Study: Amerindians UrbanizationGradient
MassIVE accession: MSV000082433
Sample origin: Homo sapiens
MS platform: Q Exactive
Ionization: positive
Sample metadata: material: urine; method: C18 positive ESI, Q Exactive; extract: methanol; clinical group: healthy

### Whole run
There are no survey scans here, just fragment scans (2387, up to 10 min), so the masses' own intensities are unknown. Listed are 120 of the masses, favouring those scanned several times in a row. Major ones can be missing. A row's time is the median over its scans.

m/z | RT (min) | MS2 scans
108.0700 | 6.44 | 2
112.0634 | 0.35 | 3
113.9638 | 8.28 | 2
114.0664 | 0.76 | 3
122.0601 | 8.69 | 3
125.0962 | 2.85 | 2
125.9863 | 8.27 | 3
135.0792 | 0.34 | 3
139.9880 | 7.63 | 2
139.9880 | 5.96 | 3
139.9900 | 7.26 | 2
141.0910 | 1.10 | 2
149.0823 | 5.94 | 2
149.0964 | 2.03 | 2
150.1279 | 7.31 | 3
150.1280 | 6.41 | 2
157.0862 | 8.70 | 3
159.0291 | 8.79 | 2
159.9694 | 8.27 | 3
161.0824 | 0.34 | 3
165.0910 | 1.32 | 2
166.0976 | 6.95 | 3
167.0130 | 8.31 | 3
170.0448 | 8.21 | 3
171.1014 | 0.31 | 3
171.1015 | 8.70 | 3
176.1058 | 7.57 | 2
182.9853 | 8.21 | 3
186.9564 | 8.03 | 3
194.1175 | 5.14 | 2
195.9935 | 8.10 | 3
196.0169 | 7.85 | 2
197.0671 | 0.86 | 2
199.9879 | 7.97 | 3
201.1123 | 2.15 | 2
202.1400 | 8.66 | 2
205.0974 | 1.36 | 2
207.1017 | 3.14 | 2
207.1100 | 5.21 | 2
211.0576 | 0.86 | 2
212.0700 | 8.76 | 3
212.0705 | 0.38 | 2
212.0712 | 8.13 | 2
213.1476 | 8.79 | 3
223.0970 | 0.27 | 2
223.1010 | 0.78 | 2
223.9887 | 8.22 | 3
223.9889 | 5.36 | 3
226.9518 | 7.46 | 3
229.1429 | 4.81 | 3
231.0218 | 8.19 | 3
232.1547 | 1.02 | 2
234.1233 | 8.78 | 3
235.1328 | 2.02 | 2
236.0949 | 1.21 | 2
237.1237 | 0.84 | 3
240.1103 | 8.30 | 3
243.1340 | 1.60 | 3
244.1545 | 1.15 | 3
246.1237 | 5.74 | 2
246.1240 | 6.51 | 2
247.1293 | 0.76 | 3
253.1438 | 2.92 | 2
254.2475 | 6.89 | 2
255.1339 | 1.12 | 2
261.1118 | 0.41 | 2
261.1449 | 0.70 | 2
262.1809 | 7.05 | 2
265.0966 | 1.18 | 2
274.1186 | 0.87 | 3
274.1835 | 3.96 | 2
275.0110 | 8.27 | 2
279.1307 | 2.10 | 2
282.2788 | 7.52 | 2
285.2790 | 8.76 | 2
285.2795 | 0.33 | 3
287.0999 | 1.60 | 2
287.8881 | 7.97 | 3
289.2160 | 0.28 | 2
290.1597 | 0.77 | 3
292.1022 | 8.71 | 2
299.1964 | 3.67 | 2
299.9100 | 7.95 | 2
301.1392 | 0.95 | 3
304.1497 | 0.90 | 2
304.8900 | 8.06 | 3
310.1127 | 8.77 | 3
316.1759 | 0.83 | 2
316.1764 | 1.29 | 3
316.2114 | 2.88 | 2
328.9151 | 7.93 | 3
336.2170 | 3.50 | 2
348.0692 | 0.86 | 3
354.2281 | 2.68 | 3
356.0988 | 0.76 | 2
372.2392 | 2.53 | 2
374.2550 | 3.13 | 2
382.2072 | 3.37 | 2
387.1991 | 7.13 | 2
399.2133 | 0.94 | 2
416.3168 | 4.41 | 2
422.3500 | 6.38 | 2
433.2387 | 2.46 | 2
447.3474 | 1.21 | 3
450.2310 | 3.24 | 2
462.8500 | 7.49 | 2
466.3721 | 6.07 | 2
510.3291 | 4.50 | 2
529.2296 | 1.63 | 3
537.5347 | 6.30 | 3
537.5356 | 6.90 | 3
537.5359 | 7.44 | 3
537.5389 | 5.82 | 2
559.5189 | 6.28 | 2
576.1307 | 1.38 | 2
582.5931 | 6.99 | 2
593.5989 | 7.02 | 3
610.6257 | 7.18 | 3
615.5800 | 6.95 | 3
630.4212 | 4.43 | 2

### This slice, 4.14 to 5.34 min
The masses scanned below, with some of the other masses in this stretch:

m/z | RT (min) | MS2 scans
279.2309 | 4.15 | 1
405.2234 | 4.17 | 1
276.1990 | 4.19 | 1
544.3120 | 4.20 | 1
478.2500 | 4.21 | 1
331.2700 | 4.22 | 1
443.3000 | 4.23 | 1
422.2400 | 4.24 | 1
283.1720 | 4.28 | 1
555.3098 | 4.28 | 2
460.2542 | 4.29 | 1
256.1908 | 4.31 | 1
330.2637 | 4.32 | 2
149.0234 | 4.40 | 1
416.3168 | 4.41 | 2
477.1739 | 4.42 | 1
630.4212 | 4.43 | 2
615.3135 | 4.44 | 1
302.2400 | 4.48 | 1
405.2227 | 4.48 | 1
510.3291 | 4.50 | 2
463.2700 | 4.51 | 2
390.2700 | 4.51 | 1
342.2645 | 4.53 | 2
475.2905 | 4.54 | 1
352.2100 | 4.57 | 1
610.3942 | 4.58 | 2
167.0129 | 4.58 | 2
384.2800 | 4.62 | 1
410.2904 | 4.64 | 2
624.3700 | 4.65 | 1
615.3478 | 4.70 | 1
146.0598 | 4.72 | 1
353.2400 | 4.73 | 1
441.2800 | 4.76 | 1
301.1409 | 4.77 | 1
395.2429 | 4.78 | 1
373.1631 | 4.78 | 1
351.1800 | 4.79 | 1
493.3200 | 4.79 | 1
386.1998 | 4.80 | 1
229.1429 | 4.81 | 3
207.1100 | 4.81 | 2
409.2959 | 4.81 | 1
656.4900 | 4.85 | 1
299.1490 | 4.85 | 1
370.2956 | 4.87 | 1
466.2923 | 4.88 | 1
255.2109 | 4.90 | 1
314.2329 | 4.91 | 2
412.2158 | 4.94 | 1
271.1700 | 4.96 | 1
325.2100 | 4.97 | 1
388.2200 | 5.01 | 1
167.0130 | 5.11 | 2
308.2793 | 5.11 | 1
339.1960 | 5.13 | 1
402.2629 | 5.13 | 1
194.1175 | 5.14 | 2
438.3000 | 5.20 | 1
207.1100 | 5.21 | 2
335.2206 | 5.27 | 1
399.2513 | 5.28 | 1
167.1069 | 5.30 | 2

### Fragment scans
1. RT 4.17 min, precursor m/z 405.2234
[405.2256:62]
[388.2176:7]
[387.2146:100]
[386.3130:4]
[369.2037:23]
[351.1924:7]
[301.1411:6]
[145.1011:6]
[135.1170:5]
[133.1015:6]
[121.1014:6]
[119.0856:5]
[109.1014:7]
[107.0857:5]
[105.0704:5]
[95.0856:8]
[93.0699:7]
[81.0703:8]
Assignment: Neutral losses: H2O to 387.2146, 2 H2O to 369.2037. Formula candidates: C18H33N2O8+ 0.83; C21H34NaO6+ 0.09. Top candidate: [M+H]+ of C18H32N2O8. Assuming C18H33N2O8+: assigned ions: 387.2146 C18H31N2O7+, 369.2037 C18H29N2O6+, 351.1924 C18H27N2O5+, 301.1411 C13H21N2O6+, 145.1011 C11H13+, 135.1170 C10H15+, 133.1015 C10H13+, 121.1014 C9H13+, 119.0856 C9H11+, 109.1014 C8H13+, 107.0857 C8H11+, 105.0704 C8H9+, 95.0856 C7H11+, 93.0699 C7H9+, 81.0703 C6H9+. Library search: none. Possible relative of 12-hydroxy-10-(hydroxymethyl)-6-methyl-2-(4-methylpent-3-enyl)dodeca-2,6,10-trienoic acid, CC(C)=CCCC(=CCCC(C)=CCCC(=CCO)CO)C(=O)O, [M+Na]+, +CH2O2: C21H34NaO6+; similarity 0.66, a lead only.

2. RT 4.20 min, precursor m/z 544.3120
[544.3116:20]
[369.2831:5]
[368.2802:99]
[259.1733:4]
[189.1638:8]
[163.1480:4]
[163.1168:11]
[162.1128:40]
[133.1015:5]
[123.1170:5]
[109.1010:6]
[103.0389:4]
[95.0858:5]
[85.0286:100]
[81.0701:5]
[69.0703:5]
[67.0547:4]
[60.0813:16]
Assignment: Ion C27H46NO10+, likely [M+H]+ of C27H45NO10; structure open. Estimated probability 0.83.
Fragment ions: 60.0813: C3H10N+ | 67.0547: C5H7+ | 69.0703: C5H9+ | 81.0701: C6H9+ | 85.0286: C4H5O2+ | 95.0858: C7H11+ | 109.1010: C8H13+ | 123.1170: C9H15+ | 133.1015: C10H13+ | 162.1128: C7H16NO3+ | 163.1480: C12H19+ | 189.1638: C14H21+ | 368.2802: C21H38NO4+ | 544.3116: C27H46NO10+ precursor

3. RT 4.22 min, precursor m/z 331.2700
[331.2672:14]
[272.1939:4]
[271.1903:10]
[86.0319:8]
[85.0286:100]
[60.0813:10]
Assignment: Fragments with one fitting formula: 85.0286 C4H5O2+, 60.0813 C3H10N+. Often a marker: 85.0286 (the acylcarnitine marker); isomers are possible. Formula candidates: C16H35N4O3+ 0.50. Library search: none.

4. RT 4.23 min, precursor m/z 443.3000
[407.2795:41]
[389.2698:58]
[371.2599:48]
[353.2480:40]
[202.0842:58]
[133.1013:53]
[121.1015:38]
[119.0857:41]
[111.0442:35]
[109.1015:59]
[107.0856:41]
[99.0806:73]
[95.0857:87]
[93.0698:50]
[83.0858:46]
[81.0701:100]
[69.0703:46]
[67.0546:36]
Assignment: Ion formula probably C24H43O7+. A better scan would help confirm this. Estimated probability 0.69.
Fragment ions: 67.0546: C5H7+ | 69.0703: C5H9+ | 81.0701: C6H9+ | 83.0858: C6H11+ | 93.0698: C7H9+ | 95.0857: C7H11+ | 99.0806: C6H11O+ | 107.0856: C8H11+ | 109.1015: C8H13+ | 111.0442: C6H7O2+ | 119.0857: C9H11+ | 121.1015: C9H13+ | 133.1013: C10H13+ | 353.2480: C24H33O2+ | 371.2599: C24H35O3+ | 389.2698: C24H37O4+ | 407.2795: C24H39O5+

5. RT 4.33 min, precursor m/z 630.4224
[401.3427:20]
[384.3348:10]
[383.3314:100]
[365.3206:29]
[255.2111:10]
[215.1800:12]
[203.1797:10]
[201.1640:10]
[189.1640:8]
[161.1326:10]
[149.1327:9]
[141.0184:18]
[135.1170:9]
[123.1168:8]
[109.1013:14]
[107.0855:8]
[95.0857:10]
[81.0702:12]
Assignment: Ion C33H60NO10+, likely [M+NH4]+ of C33H56O10; structure open.

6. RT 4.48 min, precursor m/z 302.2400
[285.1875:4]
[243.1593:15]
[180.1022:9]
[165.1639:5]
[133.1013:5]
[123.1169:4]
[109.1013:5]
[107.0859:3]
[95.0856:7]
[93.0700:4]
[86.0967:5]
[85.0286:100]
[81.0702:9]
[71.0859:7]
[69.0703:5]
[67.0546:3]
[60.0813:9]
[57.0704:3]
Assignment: Fragments with one fitting formula: 95.0856 C7H11+, 86.0967 C5H12N+, 85.0286 C4H5O2+, 81.0702 C6H9+, 71.0859 C5H11+, 60.0813 C3H10N+. Often a marker: 85.0286 (the acylcarnitine marker); isomers are possible. No confident formula. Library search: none.

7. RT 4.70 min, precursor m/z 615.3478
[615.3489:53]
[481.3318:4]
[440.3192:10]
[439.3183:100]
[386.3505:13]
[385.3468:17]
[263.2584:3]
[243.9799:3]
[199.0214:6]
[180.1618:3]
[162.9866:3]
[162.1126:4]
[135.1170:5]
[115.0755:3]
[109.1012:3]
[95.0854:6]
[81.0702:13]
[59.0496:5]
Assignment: Tentatively C=C1CCC(O)CC1=CC=C1CCCC2(C)C1CCC2C(C)CCC(OC1OC(C(=O)O)C(O)C(O)C1O)C(C)(C)O or a related isomer (C33H52O9, [M+Na]+). Estimated probability 0.51.
Ranked candidates for C33H52O9 [M+Na]+: C=C1CCC(O)CC1=CC=C1CCCC2(C)C1CCC2C(C)CCC(OC1OC(C(=O)O)C(O)C(O)C1O)C(C)(C)O (34%) | not listed (66%)
Fragment ions: 59.0496: C3H7O+ | 81.0702: C6H9+ | 95.0854: C7H11+ | 135.1170: C10H15+ | 199.0214: C6H8NaO6+ | 385.3468: C27H45O+ | 439.3183: C27H44NaO3+ | 615.3489: C33H52NaO9+ precursor

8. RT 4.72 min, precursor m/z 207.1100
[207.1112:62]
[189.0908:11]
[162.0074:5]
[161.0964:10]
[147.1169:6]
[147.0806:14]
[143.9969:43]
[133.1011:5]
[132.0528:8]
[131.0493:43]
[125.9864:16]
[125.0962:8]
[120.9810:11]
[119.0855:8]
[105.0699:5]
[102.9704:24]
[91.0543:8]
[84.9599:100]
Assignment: No confident formula. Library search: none.

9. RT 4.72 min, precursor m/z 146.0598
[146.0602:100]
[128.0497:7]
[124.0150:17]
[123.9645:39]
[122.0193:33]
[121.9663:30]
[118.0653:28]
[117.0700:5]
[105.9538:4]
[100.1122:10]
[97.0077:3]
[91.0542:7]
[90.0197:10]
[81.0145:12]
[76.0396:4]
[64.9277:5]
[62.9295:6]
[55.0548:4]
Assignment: Ion formula probably C9H8NO+. Much of the strong signal is not assigned to this ion.

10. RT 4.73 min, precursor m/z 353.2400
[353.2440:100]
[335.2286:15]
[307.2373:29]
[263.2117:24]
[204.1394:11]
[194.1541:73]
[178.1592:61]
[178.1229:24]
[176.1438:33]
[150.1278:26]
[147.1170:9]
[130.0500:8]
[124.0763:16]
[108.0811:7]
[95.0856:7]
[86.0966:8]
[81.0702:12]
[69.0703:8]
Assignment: Neutral losses: H2O to 335.2286. Formula candidates: C14H33N4O6+ 0.74. Top candidate: [M+H]+ of C14H32N4O6. Assuming C14H33N4O6+: assigned ions: 335.2286 C14H31N4O5+, 204.1394 C13H18NO+, 194.1541 C12H20NO+, 178.1592 C12H20N+, 178.1229 C11H16NO+, 176.1438 C12H18N+, 150.1278 C10H16N+, 147.1170 C11H15+, 130.0500 C5H8NO3+, 124.0763 C7H10NO+, 108.0811 C7H10N+, 95.0856 C7H11+, 86.0966 C5H12N+, 81.0702 C6H9+, 69.0703 C5H9+. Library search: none.

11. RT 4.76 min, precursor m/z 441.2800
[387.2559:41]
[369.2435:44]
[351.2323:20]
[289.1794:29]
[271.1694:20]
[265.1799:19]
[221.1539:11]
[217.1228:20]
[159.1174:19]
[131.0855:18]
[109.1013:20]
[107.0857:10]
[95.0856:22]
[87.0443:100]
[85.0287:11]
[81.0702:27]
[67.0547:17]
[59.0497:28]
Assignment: Fragments with one fitting formula: 159.1174 C12H15+, 131.0855 C10H11+, 109.1013 C8H13+, 107.0857 C8H11+, 95.0856 C7H11+, 87.0443 C4H7O2+, 85.0287 C4H5O2+, 81.0702 C6H9+, 67.0547 C5H7+, 59.0497 C3H7O+. No confident formula. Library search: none.

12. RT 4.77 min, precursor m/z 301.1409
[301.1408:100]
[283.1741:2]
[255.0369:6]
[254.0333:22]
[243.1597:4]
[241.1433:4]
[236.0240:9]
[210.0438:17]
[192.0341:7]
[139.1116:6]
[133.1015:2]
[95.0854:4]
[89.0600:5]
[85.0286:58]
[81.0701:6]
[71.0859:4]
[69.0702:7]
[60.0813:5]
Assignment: Ion C16H22NaO4+, likely [M+Na]+ of C16H22O4; structure open. Estimated probability 0.85.
Fragment ions: 69.0702: C5H9+ | 71.0859: C5H11+ | 81.0701: C6H9+ | 85.0286: C4H5O2+ | 95.0854: C7H11+ | 133.1015: C10H13+ | 139.1116: C9H15O+ | 241.1433: C13H21O4+ | 301.1408: C16H22NaO4+ precursor

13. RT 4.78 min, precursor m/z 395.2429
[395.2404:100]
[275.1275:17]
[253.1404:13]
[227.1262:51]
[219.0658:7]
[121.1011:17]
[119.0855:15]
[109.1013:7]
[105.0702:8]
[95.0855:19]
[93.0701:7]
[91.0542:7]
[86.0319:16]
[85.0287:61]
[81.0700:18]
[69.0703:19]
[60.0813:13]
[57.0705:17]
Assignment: Ion formula probably C20H36NaO6+. A better scan would help confirm this. Estimated probability 0.70.
Fragment ions: 57.0705: C4H9+ | 69.0703: C5H9+ | 81.0700: C6H9+ | 85.0287: C4H5O2+ | 91.0542: C7H7+ | 93.0701: C7H9+ | 95.0855: C7H11+ | 105.0702: C8H9+ | 109.1013: C8H13+ | 119.0855: C9H11+ | 121.1011: C9H13+ | 227.1262: C10H20NaO4+ | 253.1404: C12H22NaO4+ | 395.2404: C20H36NaO6+ precursor

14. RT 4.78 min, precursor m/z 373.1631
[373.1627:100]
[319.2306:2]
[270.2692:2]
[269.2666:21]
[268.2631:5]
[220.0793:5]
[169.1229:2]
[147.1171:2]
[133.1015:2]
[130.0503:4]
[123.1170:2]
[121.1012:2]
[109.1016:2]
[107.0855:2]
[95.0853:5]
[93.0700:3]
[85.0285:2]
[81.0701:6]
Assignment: Fragments with one fitting formula: 169.1229 C10H17O2+, 147.1171 C11H15+, 133.1015 C10H13+, 130.0503 C5H8NO3+, 123.1170 C9H15+, 121.1012 C9H13+, 109.1016 C8H13+, 107.0855 C8H11+, 95.0853 C7H11+, 93.0700 C7H9+, 85.0285 C4H5O2+, 81.0701 C6H9+. No confident formula. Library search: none.

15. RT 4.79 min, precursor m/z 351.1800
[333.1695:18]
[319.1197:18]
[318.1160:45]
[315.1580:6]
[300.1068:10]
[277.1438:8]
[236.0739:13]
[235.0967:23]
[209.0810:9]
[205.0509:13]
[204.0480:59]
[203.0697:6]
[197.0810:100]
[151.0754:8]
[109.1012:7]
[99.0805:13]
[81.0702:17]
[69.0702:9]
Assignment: Ion formula probably C19H27O6+. Estimated probability 0.54.
Fragment ions: 69.0702: C5H9+ | 81.0702: C6H9+ | 99.0805: C6H11O+ | 109.1012: C8H13+ | 151.0754: C9H11O2+ | 197.0810: C10H13O4+ | 203.0697: C12H11O3+ | 209.0810: C11H13O4+ | 235.0967: C13H15O4+ | 277.1438: C16H21O4+ | 315.1580: C19H23O4+ | 333.1695: C19H25O5+

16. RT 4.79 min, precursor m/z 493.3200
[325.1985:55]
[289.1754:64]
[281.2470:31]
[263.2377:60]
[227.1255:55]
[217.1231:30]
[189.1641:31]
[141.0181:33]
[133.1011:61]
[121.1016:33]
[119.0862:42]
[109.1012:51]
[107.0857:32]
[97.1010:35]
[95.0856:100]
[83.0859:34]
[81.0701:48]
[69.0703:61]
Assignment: Fragments with one fitting formula: 133.1011 C10H13+, 121.1016 C9H13+, 119.0862 C9H11+, 109.1012 C8H13+, 107.0857 C8H11+, 97.1010 C7H13+, 95.0856 C7H11+, 83.0859 C6H11+, 81.0701 C6H9+, 69.0703 C5H9+. No confident formula. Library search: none.

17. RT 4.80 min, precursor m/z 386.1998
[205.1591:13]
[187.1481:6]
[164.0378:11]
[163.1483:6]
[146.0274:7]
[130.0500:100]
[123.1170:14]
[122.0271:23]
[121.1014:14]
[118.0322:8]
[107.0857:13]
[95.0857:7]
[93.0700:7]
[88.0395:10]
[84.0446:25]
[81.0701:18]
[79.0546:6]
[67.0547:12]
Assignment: Ion C19H32NO5S+, likely [M+H]+ of C19H31NO5S; structure open. Estimated probability 0.80. Class: Carboxylic acids and derivatives.
Fragment ions: 67.0547: C5H7+ | 79.0546: C6H7+ | 81.0701: C6H9+ | 84.0446: C4H6NO+ | 88.0395: C3H6NO2+ | 93.0700: C7H9+ | 95.0857: C7H11+ | 107.0857: C8H11+ | 118.0322: C4H8NOS+ | 121.1014: C9H13+ | 122.0271: C3H8NO2S+ | 123.1170: C9H15+ | 130.0500: C5H8NO3+ | 146.0274: C5H8NO2S+ | 163.1483: C12H19+ | 164.0378: C5H10NO3S+ | 187.1481: C14H19+ | 205.1591: C14H21O+

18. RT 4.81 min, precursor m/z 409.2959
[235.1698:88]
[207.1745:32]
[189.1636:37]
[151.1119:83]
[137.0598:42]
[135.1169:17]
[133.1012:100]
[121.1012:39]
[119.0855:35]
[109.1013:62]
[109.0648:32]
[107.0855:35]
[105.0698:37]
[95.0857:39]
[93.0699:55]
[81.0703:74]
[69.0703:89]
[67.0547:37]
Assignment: Ion formula probably C24H41O5+. Estimated probability 0.59.
Fragment ions: 67.0547: C5H7+ | 69.0703: C5H9+ | 81.0703: C6H9+ | 93.0699: C7H9+ | 95.0857: C7H11+ | 105.0698: C8H9+ | 107.0855: C8H11+ | 109.0648: C7H9O+ | 109.1013: C8H13+ | 119.0855: C9H11+ | 121.1012: C9H13+ | 133.1012: C10H13+ | 135.1169: C10H15+ | 137.0598: C8H9O2+ | 151.1119: C10H15O+ | 189.1636: C14H21+ | 207.1745: C14H23O+ | 235.1698: C15H23O2+

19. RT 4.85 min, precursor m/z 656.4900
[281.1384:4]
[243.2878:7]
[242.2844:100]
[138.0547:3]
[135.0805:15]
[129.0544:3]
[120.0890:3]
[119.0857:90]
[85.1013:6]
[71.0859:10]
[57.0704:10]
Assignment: Formula candidates: C40H66NO6+ 0.72. Assuming C40H66NO6+: fragment formulas: 242.2844 C16H36N+, 135.0805 C9H11O+, 119.0857 C9H11+, 85.1013 C6H13+, 71.0859 C5H11+, 57.0704 C4H9+. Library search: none.

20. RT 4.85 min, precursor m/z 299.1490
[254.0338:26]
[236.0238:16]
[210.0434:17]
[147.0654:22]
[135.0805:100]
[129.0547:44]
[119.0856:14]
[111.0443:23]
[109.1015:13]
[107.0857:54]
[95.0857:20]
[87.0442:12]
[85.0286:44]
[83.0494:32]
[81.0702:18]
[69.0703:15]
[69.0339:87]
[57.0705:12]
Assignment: Ion C15H23O6+, likely [M+H]+ of C15H22O6; structure open. Estimated probability 0.82.
Fragment ions: 57.0705: C4H9+ | 69.0339: C4H5O+ | 69.0703: C5H9+ | 81.0702: C6H9+ | 83.0494: C5H7O+ | 85.0286: C4H5O2+ | 87.0442: C4H7O2+ | 95.0857: C7H11+ | 107.0857: C8H11+ | 109.1015: C8H13+ | 111.0443: C6H7O2+ | 119.0856: C9H11+ | 129.0547: C6H9O3+ | 135.0805: C9H11O+ | 147.0654: C6H11O4+

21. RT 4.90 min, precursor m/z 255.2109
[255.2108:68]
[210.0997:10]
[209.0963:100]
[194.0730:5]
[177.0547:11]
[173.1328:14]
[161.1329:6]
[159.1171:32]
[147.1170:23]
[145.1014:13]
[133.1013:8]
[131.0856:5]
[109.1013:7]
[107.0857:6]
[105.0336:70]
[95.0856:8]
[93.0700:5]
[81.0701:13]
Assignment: Ion formula probably C19H27+. Much of the strong signal is not assigned to this ion.

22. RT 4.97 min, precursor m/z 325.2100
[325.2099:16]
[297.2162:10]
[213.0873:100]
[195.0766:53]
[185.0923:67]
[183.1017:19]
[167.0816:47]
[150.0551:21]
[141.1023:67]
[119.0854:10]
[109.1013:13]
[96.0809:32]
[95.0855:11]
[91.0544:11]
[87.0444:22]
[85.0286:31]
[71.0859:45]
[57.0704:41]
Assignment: Neutral losses: CO to 297.2162. Fragments with one fitting formula: 119.0854 C9H11+, 109.1013 C8H13+, 96.0809 C6H10N+, 95.0855 C7H11+, 91.0544 C7H7+, 87.0444 C4H7O2+, 85.0286 C4H5O2+, 71.0859 C5H11+, 57.0704 C4H9+. No confident formula. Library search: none.

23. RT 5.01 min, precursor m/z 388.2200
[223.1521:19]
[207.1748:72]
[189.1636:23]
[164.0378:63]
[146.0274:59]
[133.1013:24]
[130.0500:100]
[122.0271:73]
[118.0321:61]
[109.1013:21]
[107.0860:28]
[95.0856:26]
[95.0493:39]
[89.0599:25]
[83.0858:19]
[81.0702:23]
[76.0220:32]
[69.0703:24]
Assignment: Fragments with one fitting formula: 133.1013 C10H13+, 130.0500 C5H8NO3+, 109.1013 C8H13+, 107.0860 C8H11+, 95.0856 C7H11+, 95.0493 C6H7O+, 89.0599 C4H9O2+, 83.0858 C6H11+, 81.0702 C6H9+, 69.0703 C5H9+. Often a marker: 89.0599 (polyethylene glycol unit); isomers are possible. No confident formula. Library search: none.

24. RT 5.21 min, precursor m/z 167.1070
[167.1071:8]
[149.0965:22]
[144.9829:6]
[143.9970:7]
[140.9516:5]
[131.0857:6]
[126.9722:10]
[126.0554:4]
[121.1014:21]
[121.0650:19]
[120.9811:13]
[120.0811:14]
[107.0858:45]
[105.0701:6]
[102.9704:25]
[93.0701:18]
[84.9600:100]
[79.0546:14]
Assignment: Neutral losses: H2O to 149.0965, CH2O2 to 121.1014, C2H6O to 121.0650, C2H4O2 to 107.0858. Fragments with one fitting formula: 149.0965 C10H13O+, 121.1014 C9H13+, 121.0650 C8H9O+, 120.0811 C8H10N+, 107.0858 C8H11+, 105.0701 C8H9+, 93.0701 C7H9+, 79.0546 C6H7+. No confident formula. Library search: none.

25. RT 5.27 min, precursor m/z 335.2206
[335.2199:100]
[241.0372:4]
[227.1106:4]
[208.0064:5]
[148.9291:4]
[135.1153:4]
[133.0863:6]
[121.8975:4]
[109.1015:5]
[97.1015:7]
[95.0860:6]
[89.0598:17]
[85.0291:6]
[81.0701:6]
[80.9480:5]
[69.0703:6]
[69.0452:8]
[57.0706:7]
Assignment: Fragments with one fitting formula: 133.0863 C6H13O3+, 109.1015 C8H13+, 97.1015 C7H13+, 95.0860 C7H11+, 89.0598 C4H9O2+, 85.0291 C4H5O2+, 81.0701 C6H9+, 69.0703 C5H9+, 69.0452 C3H5N2+, 57.0706 C4H9+. Often a marker: 133.0863 (polyethylene glycol unit), 89.0598 (polyethylene glycol unit); isomers are possible. No confident formula. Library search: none.

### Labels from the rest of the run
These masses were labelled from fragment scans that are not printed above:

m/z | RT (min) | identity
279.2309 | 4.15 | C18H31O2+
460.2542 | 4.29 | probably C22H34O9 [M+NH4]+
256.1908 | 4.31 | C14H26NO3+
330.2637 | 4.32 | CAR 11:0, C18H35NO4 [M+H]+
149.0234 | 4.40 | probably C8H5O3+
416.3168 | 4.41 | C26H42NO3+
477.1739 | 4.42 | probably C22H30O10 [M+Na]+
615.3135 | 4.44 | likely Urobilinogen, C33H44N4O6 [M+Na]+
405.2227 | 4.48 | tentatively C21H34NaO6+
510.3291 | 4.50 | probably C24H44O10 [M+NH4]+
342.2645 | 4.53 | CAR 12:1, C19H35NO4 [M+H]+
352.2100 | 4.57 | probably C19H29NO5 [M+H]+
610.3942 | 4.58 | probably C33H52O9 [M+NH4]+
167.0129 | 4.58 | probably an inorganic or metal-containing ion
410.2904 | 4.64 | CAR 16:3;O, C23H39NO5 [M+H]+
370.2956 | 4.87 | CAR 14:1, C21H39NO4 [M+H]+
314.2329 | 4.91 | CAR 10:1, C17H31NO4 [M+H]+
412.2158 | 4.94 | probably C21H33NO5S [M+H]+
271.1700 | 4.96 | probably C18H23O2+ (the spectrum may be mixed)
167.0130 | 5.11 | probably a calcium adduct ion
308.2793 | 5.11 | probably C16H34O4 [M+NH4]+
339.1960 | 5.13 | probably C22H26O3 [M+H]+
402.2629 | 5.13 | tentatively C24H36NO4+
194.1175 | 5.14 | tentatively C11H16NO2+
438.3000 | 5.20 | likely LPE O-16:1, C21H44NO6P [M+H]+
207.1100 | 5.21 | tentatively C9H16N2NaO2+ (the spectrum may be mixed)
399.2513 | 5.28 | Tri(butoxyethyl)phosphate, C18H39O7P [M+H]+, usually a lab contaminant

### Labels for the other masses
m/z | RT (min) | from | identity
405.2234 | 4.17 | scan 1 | unknown
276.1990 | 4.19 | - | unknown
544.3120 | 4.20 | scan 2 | probably C27H45NO10 [M+H]+
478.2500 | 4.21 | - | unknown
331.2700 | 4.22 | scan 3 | unknown
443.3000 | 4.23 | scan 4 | tentatively C24H43O7+
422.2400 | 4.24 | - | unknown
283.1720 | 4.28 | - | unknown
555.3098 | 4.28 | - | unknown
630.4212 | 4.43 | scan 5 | probably C33H56O10 [M+NH4]+
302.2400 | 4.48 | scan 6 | unknown
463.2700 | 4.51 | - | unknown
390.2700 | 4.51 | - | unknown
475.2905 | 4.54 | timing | probably [M+H-H2O]+ of the molecule that gives 510.3291 (C24H44O10)
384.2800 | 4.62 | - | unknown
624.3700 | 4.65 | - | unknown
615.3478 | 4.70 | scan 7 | tentatively C=C1CCC(O)CC1=CC=C1CCCC2(C)C1CCC2C(C)CCC(OC1OC(C(=O)O)C(O)C(O)C1O)C(C)(C)O or an isomer, C33H52O9 [M+Na]+
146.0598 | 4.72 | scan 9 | tentatively C9H8NO+ (the spectrum may be mixed)
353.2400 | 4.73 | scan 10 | unknown
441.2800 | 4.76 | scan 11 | unknown
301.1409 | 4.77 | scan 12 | probably C16H22O4 [M+Na]+
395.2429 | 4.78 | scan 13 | tentatively C20H36NaO6+
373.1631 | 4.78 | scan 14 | unknown
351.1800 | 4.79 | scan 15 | tentatively C19H27O6+
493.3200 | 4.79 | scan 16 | unknown
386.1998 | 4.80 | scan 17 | probably C19H31NO5S [M+H]+
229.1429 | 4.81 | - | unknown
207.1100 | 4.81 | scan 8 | unknown
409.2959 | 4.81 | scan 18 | tentatively C24H41O5+
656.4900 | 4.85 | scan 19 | unknown
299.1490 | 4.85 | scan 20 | probably C15H22O6 [M+H]+
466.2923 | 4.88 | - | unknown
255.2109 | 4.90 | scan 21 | tentatively C19H27+ (the spectrum may be mixed)
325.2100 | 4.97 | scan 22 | unknown
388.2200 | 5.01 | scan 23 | unknown
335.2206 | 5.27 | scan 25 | unknown
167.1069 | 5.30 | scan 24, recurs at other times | unknown (perhaps background, or a peak's tail)

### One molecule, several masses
- At 4.50 min, 2 masses probably come from one molecule, C24H44O10: 510.3291 [M+NH4]+ and 475.2905 [M+H-H2O]+.